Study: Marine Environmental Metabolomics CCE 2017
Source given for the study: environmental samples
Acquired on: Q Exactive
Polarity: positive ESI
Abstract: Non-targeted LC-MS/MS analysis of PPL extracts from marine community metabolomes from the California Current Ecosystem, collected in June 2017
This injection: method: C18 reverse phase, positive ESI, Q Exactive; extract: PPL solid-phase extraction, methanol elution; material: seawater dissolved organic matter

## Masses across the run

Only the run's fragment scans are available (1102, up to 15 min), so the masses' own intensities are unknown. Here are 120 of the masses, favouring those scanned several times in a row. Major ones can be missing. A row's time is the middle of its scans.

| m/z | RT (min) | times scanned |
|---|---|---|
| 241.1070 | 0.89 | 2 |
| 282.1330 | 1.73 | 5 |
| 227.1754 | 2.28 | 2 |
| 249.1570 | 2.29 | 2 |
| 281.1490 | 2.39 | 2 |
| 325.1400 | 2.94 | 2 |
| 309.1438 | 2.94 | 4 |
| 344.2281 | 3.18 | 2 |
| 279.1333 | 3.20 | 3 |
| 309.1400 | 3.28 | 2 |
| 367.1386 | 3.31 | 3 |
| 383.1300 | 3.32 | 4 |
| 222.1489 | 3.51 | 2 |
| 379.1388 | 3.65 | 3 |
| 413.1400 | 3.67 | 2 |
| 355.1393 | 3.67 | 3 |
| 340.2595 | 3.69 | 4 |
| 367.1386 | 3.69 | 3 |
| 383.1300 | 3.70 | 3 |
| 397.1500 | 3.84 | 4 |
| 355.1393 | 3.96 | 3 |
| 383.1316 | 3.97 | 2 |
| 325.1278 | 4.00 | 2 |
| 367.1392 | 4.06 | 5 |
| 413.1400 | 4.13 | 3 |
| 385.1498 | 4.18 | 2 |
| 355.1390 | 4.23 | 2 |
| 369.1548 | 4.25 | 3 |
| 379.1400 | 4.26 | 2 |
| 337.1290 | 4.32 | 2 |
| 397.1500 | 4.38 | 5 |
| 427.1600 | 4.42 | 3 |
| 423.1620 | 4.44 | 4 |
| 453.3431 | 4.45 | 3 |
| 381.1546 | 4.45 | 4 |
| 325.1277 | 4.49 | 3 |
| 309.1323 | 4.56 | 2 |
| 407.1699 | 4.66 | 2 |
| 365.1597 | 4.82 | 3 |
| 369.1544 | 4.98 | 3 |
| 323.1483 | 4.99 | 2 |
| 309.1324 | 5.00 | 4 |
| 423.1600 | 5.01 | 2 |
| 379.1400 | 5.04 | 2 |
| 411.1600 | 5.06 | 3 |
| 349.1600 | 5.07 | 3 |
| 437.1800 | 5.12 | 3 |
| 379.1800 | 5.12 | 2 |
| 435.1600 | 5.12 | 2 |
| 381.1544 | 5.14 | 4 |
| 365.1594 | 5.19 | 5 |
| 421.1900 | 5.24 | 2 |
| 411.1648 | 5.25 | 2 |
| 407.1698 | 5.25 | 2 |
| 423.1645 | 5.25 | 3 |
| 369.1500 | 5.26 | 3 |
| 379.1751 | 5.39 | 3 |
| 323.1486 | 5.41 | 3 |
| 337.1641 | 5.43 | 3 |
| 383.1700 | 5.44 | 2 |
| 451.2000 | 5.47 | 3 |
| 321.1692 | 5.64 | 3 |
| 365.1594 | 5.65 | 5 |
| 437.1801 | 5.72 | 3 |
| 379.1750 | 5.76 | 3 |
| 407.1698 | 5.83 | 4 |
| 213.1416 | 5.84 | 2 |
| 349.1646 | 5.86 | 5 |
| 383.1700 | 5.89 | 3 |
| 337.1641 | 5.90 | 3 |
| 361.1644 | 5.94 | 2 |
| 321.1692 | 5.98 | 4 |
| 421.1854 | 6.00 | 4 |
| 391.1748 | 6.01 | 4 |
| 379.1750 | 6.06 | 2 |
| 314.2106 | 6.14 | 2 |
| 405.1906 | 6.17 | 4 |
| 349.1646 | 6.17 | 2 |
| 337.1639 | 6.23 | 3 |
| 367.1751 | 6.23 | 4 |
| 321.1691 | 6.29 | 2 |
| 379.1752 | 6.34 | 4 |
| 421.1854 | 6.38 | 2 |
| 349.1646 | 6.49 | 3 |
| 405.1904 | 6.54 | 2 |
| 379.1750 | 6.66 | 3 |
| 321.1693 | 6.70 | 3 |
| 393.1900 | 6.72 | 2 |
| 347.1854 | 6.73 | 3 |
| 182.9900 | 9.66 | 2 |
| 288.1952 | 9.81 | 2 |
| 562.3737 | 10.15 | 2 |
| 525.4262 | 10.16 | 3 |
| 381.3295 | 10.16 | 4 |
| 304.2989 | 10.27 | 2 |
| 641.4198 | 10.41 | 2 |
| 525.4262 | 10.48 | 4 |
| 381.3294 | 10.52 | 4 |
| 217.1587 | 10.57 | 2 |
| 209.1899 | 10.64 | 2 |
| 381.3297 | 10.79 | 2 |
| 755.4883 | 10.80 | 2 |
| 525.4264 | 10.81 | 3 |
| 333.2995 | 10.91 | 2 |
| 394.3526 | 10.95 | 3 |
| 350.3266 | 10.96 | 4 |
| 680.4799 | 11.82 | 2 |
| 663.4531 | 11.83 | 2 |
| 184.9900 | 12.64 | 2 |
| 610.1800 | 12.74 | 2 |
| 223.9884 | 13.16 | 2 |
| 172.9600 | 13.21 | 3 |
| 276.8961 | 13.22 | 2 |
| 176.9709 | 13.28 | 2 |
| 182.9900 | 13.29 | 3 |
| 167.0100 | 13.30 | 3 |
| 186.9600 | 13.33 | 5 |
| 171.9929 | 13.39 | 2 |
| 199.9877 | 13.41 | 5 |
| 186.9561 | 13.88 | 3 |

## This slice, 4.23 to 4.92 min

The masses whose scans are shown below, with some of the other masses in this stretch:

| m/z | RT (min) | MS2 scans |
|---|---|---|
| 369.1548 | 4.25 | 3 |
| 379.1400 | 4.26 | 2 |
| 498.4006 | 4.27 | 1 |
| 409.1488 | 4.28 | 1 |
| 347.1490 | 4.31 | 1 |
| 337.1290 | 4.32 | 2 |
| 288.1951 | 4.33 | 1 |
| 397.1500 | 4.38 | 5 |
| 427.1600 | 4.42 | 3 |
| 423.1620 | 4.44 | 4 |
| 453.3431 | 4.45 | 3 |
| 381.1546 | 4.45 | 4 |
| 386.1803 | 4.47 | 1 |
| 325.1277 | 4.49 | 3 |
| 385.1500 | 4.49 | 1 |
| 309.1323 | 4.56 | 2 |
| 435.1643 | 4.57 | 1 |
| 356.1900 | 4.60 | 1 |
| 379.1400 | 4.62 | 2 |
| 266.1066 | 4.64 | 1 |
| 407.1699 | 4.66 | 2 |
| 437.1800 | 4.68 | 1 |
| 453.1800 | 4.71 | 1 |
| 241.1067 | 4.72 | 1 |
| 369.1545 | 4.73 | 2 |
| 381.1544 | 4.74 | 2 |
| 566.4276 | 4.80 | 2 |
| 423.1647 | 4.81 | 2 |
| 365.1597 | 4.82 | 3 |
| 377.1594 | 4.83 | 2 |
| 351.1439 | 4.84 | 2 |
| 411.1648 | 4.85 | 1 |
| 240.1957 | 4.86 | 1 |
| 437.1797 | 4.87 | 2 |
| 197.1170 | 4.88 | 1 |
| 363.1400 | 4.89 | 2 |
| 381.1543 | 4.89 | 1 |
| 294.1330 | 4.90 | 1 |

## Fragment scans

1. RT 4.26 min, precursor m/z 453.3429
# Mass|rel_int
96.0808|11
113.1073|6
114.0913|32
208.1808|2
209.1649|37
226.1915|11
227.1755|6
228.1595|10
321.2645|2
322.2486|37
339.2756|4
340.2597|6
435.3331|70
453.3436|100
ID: Ion formula C24H45N4O4+; adduct and structure open.
Peaks: 453.3436 = C24H45N4O4+ precursor | 435.3331 = C24H43N4O3+ | 340.2597 = C18H34N3O3+ | 339.2756 = C18H35N4O2+ | 322.2486 = C18H32N3O2+ | 228.1595 = C12H22NO3+ | 227.1755 = C12H23N2O2+ | 226.1915 = C12H24N3O+ | 209.1649 = C12H21N2O+ | 114.0913 = C6H12NO+ | 113.1073 = C6H13N2+ | 96.0808 = C6H10N+

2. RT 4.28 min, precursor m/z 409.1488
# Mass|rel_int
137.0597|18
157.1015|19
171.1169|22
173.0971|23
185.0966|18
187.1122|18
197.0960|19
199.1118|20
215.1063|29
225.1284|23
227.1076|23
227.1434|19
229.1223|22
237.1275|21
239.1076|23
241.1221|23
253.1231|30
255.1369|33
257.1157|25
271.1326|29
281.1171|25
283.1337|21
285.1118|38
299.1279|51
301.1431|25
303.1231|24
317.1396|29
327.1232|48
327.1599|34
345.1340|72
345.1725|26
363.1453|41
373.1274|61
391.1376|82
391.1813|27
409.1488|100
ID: Ion formula C20H25O9+; adduct and structure open.
Peaks: 409.1488 = C20H25O9+ precursor | 391.1376 = C20H23O8+ | 373.1274 = C20H21O7+ | 363.1453 = C19H23O7+ | 345.1340 = C19H21O6+ | 327.1232 = C19H19O5+ | 317.1396 = C18H21O5+ | 303.1231 = C17H19O5+ | 301.1431 = C18H21O4+ | 299.1279 = C18H19O4+ | 285.1118 = C17H17O4+ | 283.1337 = C18H19O3+ | 281.1171 = C18H17O3+ | 271.1326 = C17H19O3+ | 253.1231 = C17H17O2+ | 241.1221 = C16H17O2+ | 239.1076 = C16H15O2+ | 237.1275 = C17H17O+ | 229.1223 = C15H17O2+ | 227.1434 = C16H19O+ | 227.1076 = C15H15O2+ | 225.1284 = C16H17O+ | 215.1063 = C14H15O2+ | 199.1118 = C14H15O+ | 197.0960 = C14H13O+ | 187.1122 = C13H15O+ | 185.0966 = C13H13O+ | 173.0971 = C12H13O+ | 171.1169 = C13H15+ | 157.1015 = C12H13+ | 137.0597 = C8H9O2+

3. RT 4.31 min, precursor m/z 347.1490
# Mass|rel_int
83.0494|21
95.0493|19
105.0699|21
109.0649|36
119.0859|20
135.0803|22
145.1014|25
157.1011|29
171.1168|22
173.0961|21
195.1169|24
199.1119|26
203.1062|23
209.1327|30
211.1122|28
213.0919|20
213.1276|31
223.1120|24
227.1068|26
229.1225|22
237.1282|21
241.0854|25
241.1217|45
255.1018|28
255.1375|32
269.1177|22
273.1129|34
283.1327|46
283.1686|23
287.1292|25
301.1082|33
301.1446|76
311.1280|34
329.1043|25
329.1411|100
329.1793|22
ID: Losses from the precursor: 2 H2O to 311.1280, CH2O2 to 301.1446, C2H6O to 301.1082, CH2O2 + H2O to 283.1327. Low-mass fragments fit 171.1168 C13H15+, 157.1011 C12H13+, 145.1014 C11H13+, 135.0803 C9H11O+, 119.0859 C9H11+, 109.0649 C7H9O+, 105.0699 C8H9+, 95.0493 C6H7O+, 83.0494 C5H7O+.

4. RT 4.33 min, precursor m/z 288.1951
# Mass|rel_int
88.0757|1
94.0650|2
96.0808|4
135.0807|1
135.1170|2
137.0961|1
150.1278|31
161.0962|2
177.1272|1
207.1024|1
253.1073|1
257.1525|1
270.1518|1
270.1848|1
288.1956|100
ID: Ion formula C18H26NO2+; adduct and structure open.
Peaks: 288.1956 = C18H26NO2+ precursor | 161.0962 = C11H13O+ | 150.1278 = C10H16N+ | 137.0961 = C9H13O+ | 135.1170 = C10H15+ | 96.0808 = C6H10N+ | 94.0650 = C6H8N+

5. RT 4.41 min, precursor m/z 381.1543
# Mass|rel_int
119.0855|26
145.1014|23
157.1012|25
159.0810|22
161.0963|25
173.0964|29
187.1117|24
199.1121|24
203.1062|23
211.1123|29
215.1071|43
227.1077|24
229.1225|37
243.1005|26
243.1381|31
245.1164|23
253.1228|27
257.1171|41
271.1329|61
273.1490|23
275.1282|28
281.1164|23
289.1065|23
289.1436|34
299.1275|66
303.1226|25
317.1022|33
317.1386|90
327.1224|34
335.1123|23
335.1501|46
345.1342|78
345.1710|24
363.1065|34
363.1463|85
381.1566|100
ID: Ion formula C19H25O8+; adduct and structure open.
Peaks: 381.1566 = C19H25O8+ precursor | 345.1342 = C19H21O6+ | 335.1501 = C18H23O6+ | 335.1123 = C17H19O7+ | 327.1224 = C19H19O5+ | 317.1386 = C18H21O5+ | 317.1022 = C17H17O6+ | 303.1226 = C17H19O5+ | 299.1275 = C18H19O4+ | 289.1436 = C17H21O4+ | 289.1065 = C16H17O5+ | 281.1164 = C18H17O3+ | 275.1282 = C16H19O4+ | 273.1490 = C17H21O3+ | 271.1329 = C17H19O3+ | 257.1171 = C16H17O3+ | 253.1228 = C17H17O2+ | 245.1164 = C15H17O3+ | 243.1381 = C16H19O2+ | 229.1225 = C15H17O2+ | 227.1077 = C15H15O2+ | 215.1071 = C14H15O2+ | 211.1123 = C15H15O+ | 203.1062 = C13H15O2+ | 199.1121 = C14H15O+ | 187.1117 = C13H15O+ | 173.0964 = C12H13O+ | 161.0963 = C11H13O+ | 159.0810 = C11H11O+ | 157.1012 = C12H13+ | 145.1014 = C11H13+ | 119.0855 = C9H11+

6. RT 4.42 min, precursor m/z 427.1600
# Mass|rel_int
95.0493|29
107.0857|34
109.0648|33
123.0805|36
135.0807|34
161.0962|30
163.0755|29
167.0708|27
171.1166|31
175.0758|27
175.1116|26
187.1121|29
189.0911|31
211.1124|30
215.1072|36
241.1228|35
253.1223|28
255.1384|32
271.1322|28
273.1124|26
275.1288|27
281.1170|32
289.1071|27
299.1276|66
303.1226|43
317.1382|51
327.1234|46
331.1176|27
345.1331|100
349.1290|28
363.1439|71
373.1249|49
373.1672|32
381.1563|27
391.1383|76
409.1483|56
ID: Likely formula C20H26O10 ([M+H]+, ion C20H27O10+).
Peaks: 409.1483 = C20H25O9+ | 391.1383 = C20H23O8+ | 363.1439 = C19H23O7+ | 349.1290 = C18H21O7+ | 345.1331 = C19H21O6+ | 331.1176 = C18H19O6+ | 327.1234 = C19H19O5+ | 317.1382 = C18H21O5+ | 303.1226 = C17H19O5+ | 299.1276 = C18H19O4+ | 289.1071 = C16H17O5+ | 281.1170 = C18H17O3+ | 275.1288 = C16H19O4+ | 273.1124 = C16H17O4+ | 271.1322 = C17H19O3+ | 255.1384 = C17H19O2+ | 253.1223 = C17H17O2+ | 241.1228 = C16H17O2+ | 215.1072 = C14H15O2+ | 211.1124 = C15H15O+ | 189.0911 = C12H13O2+ | 187.1121 = C13H15O+ | 175.1116 = C12H15O+ | 175.0758 = C11H11O2+ | 171.1166 = C13H15+ | 167.0708 = C9H11O3+ | 163.0755 = C10H11O2+ | 161.0962 = C11H13O+ | 135.0807 = C9H11O+ | 123.0805 = C8H11O+ | 109.0648 = C7H9O+ | 107.0857 = C8H11+ | 95.0493 = C6H7O+

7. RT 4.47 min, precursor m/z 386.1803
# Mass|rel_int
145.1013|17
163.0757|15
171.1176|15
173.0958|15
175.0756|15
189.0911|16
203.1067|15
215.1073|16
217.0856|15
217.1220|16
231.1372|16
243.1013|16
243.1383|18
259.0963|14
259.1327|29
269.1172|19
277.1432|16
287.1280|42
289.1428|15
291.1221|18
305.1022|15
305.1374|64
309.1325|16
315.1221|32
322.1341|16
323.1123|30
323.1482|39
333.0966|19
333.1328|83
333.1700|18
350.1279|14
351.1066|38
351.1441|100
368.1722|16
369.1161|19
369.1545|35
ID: Ion formula C18H28NO8+; adduct and structure open.
Peaks: 369.1545 = C18H25O8+ | 351.1441 = C18H23O7+ | 333.1328 = C18H21O6+ | 323.1482 = C17H23O6+ | 323.1123 = C16H19O7+ | 315.1221 = C18H19O5+ | 309.1325 = C16H21O6+ | 305.1374 = C17H21O5+ | 305.1022 = C16H17O6+ | 291.1221 = C16H19O5+ | 289.1428 = C17H21O4+ | 287.1280 = C17H19O4+ | 277.1432 = C16H21O4+ | 269.1172 = C17H17O3+ | 259.1327 = C16H19O3+ | 259.0963 = C15H15O4+ | 243.1383 = C16H19O2+ | 243.1013 = C15H15O3+ | 231.1372 = C15H19O2+ | 217.1220 = C14H17O2+ | 203.1067 = C13H15O2+ | 189.0911 = C12H13O2+ | 175.0756 = C11H11O2+ | 173.0958 = C12H13O+ | 171.1176 = C13H15+ | 163.0757 = C10H11O2+ | 145.1013 = C11H13+

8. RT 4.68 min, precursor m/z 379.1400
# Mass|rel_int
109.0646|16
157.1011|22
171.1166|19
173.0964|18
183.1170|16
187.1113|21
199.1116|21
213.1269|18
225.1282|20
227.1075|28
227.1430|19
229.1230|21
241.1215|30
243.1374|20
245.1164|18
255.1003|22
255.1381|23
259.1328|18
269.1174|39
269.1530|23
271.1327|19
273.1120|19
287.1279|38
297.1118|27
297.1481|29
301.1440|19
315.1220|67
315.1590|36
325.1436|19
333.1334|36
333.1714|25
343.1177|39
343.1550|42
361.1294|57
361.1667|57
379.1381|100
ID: Ion formula C19H23O8+; adduct and structure open.
Peaks: 379.1381 = C19H23O8+ precursor | 361.1294 = C19H21O7+ | 343.1177 = C19H19O6+ | 333.1334 = C18H21O6+ | 315.1220 = C18H19O5+ | 301.1440 = C18H21O4+ | 297.1118 = C18H17O4+ | 287.1279 = C17H19O4+ | 273.1120 = C16H17O4+ | 271.1327 = C17H19O3+ | 269.1174 = C17H17O3+ | 259.1328 = C16H19O3+ | 255.1381 = C17H19O2+ | 245.1164 = C15H17O3+ | 243.1374 = C16H19O2+ | 241.1215 = C16H17O2+ | 229.1230 = C15H17O2+ | 227.1430 = C16H19O+ | 227.1075 = C15H15O2+ | 225.1282 = C16H17O+ | 213.1269 = C15H17O+ | 199.1116 = C14H15O+ | 187.1113 = C13H15O+ | 183.1170 = C14H15+ | 173.0964 = C12H13O+ | 171.1166 = C13H15+ | 157.1011 = C12H13+ | 109.0646 = C7H9O+

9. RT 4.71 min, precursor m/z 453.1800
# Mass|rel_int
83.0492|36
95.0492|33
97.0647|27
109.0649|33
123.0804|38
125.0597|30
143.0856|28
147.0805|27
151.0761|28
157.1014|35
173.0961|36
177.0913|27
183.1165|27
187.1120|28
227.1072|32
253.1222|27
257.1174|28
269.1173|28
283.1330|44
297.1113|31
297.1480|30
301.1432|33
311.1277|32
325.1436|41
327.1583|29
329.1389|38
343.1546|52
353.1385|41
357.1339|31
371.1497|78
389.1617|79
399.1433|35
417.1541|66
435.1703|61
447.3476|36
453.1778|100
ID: Formula C21H21FN8O3 ([M+H]+), rings plus double bonds: 15. No structure assigned.
Peaks: 453.1778 = C21H22FN8O3+ precursor | 435.1703 = C21H20FN8O2+ | 417.1541 = C21H19N7O3+• | 399.1433 = C21H17N7O2+• | 389.1617 = C17H20FN7O3+• | 325.1436 = C16H16FN7+• | 311.1277 = C17H17N3O3+• | 297.1113 = C11H14FN6O3+ | 183.1165 = C14H15+ | 173.0961 = C12H13O+ | 147.0805 = C10H11O+ | 143.0856 = C11H11+ | 125.0597 = C7H9O2+ | 123.0804 = C8H11O+ | 109.0649 = C7H9O+ | 97.0647 = C6H9O+ | 95.0492 = C6H7O+ | 83.0492 = C5H7O+

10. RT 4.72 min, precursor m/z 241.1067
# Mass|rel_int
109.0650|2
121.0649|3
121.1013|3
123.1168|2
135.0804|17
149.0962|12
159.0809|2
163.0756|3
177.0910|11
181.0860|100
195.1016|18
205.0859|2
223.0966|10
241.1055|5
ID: Ion formula C12H17O5+; adduct and structure open.
Peaks: 241.1055 = C12H17O5+ precursor | 223.0966 = C12H15O4+ | 195.1016 = C11H15O3+ | 181.0860 = C10H13O3+ | 177.0910 = C11H13O2+ | 149.0962 = C10H13O+ | 135.0804 = C9H11O+

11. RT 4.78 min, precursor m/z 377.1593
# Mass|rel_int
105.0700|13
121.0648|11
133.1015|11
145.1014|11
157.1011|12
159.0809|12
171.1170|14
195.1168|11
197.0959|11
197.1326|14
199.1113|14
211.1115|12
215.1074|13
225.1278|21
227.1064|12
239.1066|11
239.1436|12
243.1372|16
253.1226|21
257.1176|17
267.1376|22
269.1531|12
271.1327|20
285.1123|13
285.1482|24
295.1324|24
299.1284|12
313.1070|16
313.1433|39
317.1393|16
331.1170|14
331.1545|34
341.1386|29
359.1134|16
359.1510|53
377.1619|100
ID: Likely formula C20H24O7 ([M+H]+, ion C20H25O7+).
Peaks: 377.1619 = C20H25O7+ precursor | 341.1386 = C20H21O5+ | 331.1545 = C19H23O5+ | 331.1170 = C18H19O6+ | 317.1393 = C18H21O5+ | 313.1433 = C19H21O4+ | 313.1070 = C18H17O5+ | 299.1284 = C18H19O4+ | 295.1324 = C19H19O3+ | 285.1482 = C18H21O3+ | 285.1123 = C17H17O4+ | 271.1327 = C17H19O3+ | 269.1531 = C18H21O2+ | 267.1376 = C18H19O2+ | 257.1176 = C16H17O3+ | 253.1226 = C17H17O2+ | 243.1372 = C16H19O2+ | 239.1436 = C17H19O+ | 239.1066 = C16H15O2+ | 227.1064 = C15H15O2+ | 225.1278 = C16H17O+ | 215.1074 = C14H15O2+ | 211.1115 = C15H15O+ | 199.1113 = C14H15O+ | 197.1326 = C15H17+ | 197.0959 = C14H13O+ | 195.1168 = C15H15+ | 171.1170 = C13H15+ | 159.0809 = C11H11O+ | 157.1011 = C12H13+ | 145.1014 = C11H13+ | 133.1015 = C10H13+ | 121.0648 = C8H9O+ | 105.0700 = C8H9+
Possible structures for C20H24O7 [M+H]+ (probability): Ailanthone, C=C1C(O)C2(O)OCC34C(CC5C(C)=CC(=O)C(O)C5(C)C23)OC(=O)CC14: 0.07 | CC1C(=O)OC2CC34C5CC(C(C)(C)C)C36CC(=O)OC6OC4(C(=O)O5)C21: 0.05 | Shinjudilactone, CC1=CC(=O)C(O)C2(C)C1CC1OC(=O)CC3C(C)C4(O)C(=O)OCC13C42: 0.05 | none of these: 0.83

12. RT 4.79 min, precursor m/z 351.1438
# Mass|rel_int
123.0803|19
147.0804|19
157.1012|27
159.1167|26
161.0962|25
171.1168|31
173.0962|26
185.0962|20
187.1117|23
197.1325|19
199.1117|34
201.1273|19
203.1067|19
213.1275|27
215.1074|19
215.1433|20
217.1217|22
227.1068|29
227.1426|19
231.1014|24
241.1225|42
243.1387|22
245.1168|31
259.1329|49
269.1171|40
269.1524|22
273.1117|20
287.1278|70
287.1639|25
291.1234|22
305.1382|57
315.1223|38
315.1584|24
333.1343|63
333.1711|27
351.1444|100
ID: Ion formula C18H23O7+; adduct and structure open.
Peaks: 351.1444 = C18H23O7+ precursor | 333.1343 = C18H21O6+ | 315.1223 = C18H19O5+ | 305.1382 = C17H21O5+ | 291.1234 = C16H19O5+ | 287.1278 = C17H19O4+ | 273.1117 = C16H17O4+ | 269.1171 = C17H17O3+ | 259.1329 = C16H19O3+ | 245.1168 = C15H17O3+ | 243.1387 = C16H19O2+ | 241.1225 = C16H17O2+ | 231.1014 = C14H15O3+ | 227.1426 = C16H19O+ | 227.1068 = C15H15O2+ | 217.1217 = C14H17O2+ | 215.1433 = C15H19O+ | 215.1074 = C14H15O2+ | 213.1275 = C15H17O+ | 203.1067 = C13H15O2+ | 201.1273 = C14H17O+ | 199.1117 = C14H15O+ | 197.1325 = C15H17+ | 187.1117 = C13H15O+ | 185.0962 = C13H13O+ | 173.0962 = C12H13O+ | 171.1168 = C13H15+ | 161.0962 = C11H13O+ | 159.1167 = C12H15+ | 157.1012 = C12H13+ | 147.0804 = C10H11O+ | 123.0803 = C8H11O+

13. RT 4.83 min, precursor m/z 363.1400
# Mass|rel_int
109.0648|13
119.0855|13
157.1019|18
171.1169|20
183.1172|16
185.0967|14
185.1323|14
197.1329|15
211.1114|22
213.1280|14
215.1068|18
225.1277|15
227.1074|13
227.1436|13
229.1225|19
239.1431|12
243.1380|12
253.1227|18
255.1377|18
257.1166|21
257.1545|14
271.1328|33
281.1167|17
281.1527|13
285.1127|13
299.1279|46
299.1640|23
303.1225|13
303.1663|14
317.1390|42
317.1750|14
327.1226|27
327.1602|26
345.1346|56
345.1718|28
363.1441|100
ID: Low-mass fragments fit 171.1169 C13H15+, 157.1019 C12H13+, 119.0855 C9H11+, 109.0648 C7H9O+.

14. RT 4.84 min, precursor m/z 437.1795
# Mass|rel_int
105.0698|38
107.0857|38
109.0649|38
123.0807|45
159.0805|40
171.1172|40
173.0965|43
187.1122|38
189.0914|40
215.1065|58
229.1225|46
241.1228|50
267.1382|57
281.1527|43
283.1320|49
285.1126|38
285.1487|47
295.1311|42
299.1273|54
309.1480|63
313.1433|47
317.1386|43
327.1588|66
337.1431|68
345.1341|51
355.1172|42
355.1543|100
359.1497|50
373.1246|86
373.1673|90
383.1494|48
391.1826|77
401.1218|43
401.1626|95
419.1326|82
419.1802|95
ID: Likely formula C22H28O9 ([M+H]+, ion C22H29O9+).
Peaks: 383.1494 = C22H23O6+ | 359.1497 = C20H23O6+ | 355.1543 = C21H23O5+ | 355.1172 = C20H19O6+ | 345.1341 = C19H21O6+ | 337.1431 = C21H21O4+ | 327.1588 = C20H23O4+ | 317.1386 = C18H21O5+ | 313.1433 = C19H21O4+ | 309.1480 = C20H21O3+ | 299.1273 = C18H19O4+ | 285.1487 = C18H21O3+ | 285.1126 = C17H17O4+ | 283.1320 = C18H19O3+ | 267.1382 = C18H19O2+ | 241.1228 = C16H17O2+ | 229.1225 = C15H17O2+ | 215.1065 = C14H15O2+ | 189.0914 = C12H13O2+ | 187.1122 = C13H15O+ | 173.0965 = C12H13O+ | 171.1172 = C13H15+ | 159.0805 = C11H11O+ | 123.0807 = C8H11O+ | 109.0649 = C7H9O+ | 107.0857 = C8H11+ | 105.0698 = C8H9+

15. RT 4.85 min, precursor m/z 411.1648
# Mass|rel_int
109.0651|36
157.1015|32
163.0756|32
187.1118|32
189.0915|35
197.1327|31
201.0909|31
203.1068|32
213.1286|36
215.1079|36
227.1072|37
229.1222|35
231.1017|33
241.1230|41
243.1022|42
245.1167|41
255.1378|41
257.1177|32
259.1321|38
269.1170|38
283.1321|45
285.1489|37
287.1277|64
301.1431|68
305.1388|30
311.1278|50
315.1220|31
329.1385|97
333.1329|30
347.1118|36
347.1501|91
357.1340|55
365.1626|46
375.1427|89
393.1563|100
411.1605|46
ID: Ion formula C20H27O9+; adduct and structure open.
Peaks: 411.1605 = C20H27O9+ precursor | 375.1427 = C20H23O7+ | 357.1340 = C20H21O6+ | 347.1501 = C19H23O6+ | 347.1118 = C18H19O7+ | 333.1329 = C18H21O6+ | 329.1385 = C19H21O5+ | 315.1220 = C18H19O5+ | 311.1278 = C19H19O4+ | 305.1388 = C17H21O5+ | 301.1431 = C18H21O4+ | 287.1277 = C17H19O4+ | 285.1489 = C18H21O3+ | 283.1321 = C18H19O3+ | 269.1170 = C17H17O3+ | 259.1321 = C16H19O3+ | 257.1177 = C16H17O3+ | 255.1378 = C17H19O2+ | 245.1167 = C15H17O3+ | 243.1022 = C15H15O3+ | 241.1230 = C16H17O2+ | 231.1017 = C14H15O3+ | 229.1222 = C15H17O2+ | 227.1072 = C15H15O2+ | 203.1068 = C13H15O2+ | 201.0909 = C13H13O2+ | 197.1327 = C15H17+ | 189.0915 = C12H13O2+ | 187.1118 = C13H15O+ | 163.0756 = C10H11O2+ | 157.1015 = C12H13+ | 109.0651 = C7H9O+

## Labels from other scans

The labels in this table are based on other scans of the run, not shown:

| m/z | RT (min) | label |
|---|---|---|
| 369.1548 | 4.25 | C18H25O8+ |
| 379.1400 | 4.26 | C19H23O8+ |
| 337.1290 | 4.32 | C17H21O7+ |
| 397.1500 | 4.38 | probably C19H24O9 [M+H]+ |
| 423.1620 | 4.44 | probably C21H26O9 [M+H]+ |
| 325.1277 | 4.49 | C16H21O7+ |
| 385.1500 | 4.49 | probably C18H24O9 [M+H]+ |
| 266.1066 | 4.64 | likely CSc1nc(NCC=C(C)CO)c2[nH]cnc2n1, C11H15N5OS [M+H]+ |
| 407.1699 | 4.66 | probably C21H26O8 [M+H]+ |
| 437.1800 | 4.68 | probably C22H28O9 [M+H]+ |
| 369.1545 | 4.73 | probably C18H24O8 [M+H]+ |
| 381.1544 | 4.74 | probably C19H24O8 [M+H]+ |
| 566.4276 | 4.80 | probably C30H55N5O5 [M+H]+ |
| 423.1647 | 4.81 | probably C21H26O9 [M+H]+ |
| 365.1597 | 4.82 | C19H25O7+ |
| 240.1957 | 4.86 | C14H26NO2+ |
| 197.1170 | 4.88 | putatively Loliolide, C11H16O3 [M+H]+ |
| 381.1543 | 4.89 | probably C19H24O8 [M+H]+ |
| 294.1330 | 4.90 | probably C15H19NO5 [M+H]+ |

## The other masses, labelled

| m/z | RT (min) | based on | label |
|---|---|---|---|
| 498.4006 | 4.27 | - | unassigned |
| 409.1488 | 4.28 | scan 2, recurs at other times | C20H25O9+ (perhaps background, or a peak's tail) |
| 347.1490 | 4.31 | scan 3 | unassigned |
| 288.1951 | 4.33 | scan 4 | C18H26NO2+ |
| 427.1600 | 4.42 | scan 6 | probably C20H26O10 [M+H]+ |
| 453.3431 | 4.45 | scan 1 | C24H45N4O4+ |
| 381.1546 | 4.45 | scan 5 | C19H25O8+ |
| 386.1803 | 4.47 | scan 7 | C18H28NO8+ |
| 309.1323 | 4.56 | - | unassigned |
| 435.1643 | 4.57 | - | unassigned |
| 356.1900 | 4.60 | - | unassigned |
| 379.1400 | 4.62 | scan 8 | C19H23O8+ |
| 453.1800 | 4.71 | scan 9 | probably C21H21FN8O3 [M+H]+ |
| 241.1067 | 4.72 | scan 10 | C12H17O5+ |
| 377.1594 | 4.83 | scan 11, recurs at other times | probably C20H24O7 [M+H]+ (perhaps background, or a peak's tail) |
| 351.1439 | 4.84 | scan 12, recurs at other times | C18H23O7+ (perhaps background, or a peak's tail) |
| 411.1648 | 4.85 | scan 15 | C20H27O9+ |
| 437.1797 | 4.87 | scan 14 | probably C22H28O9 [M+H]+ |
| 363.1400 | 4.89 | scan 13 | unassigned |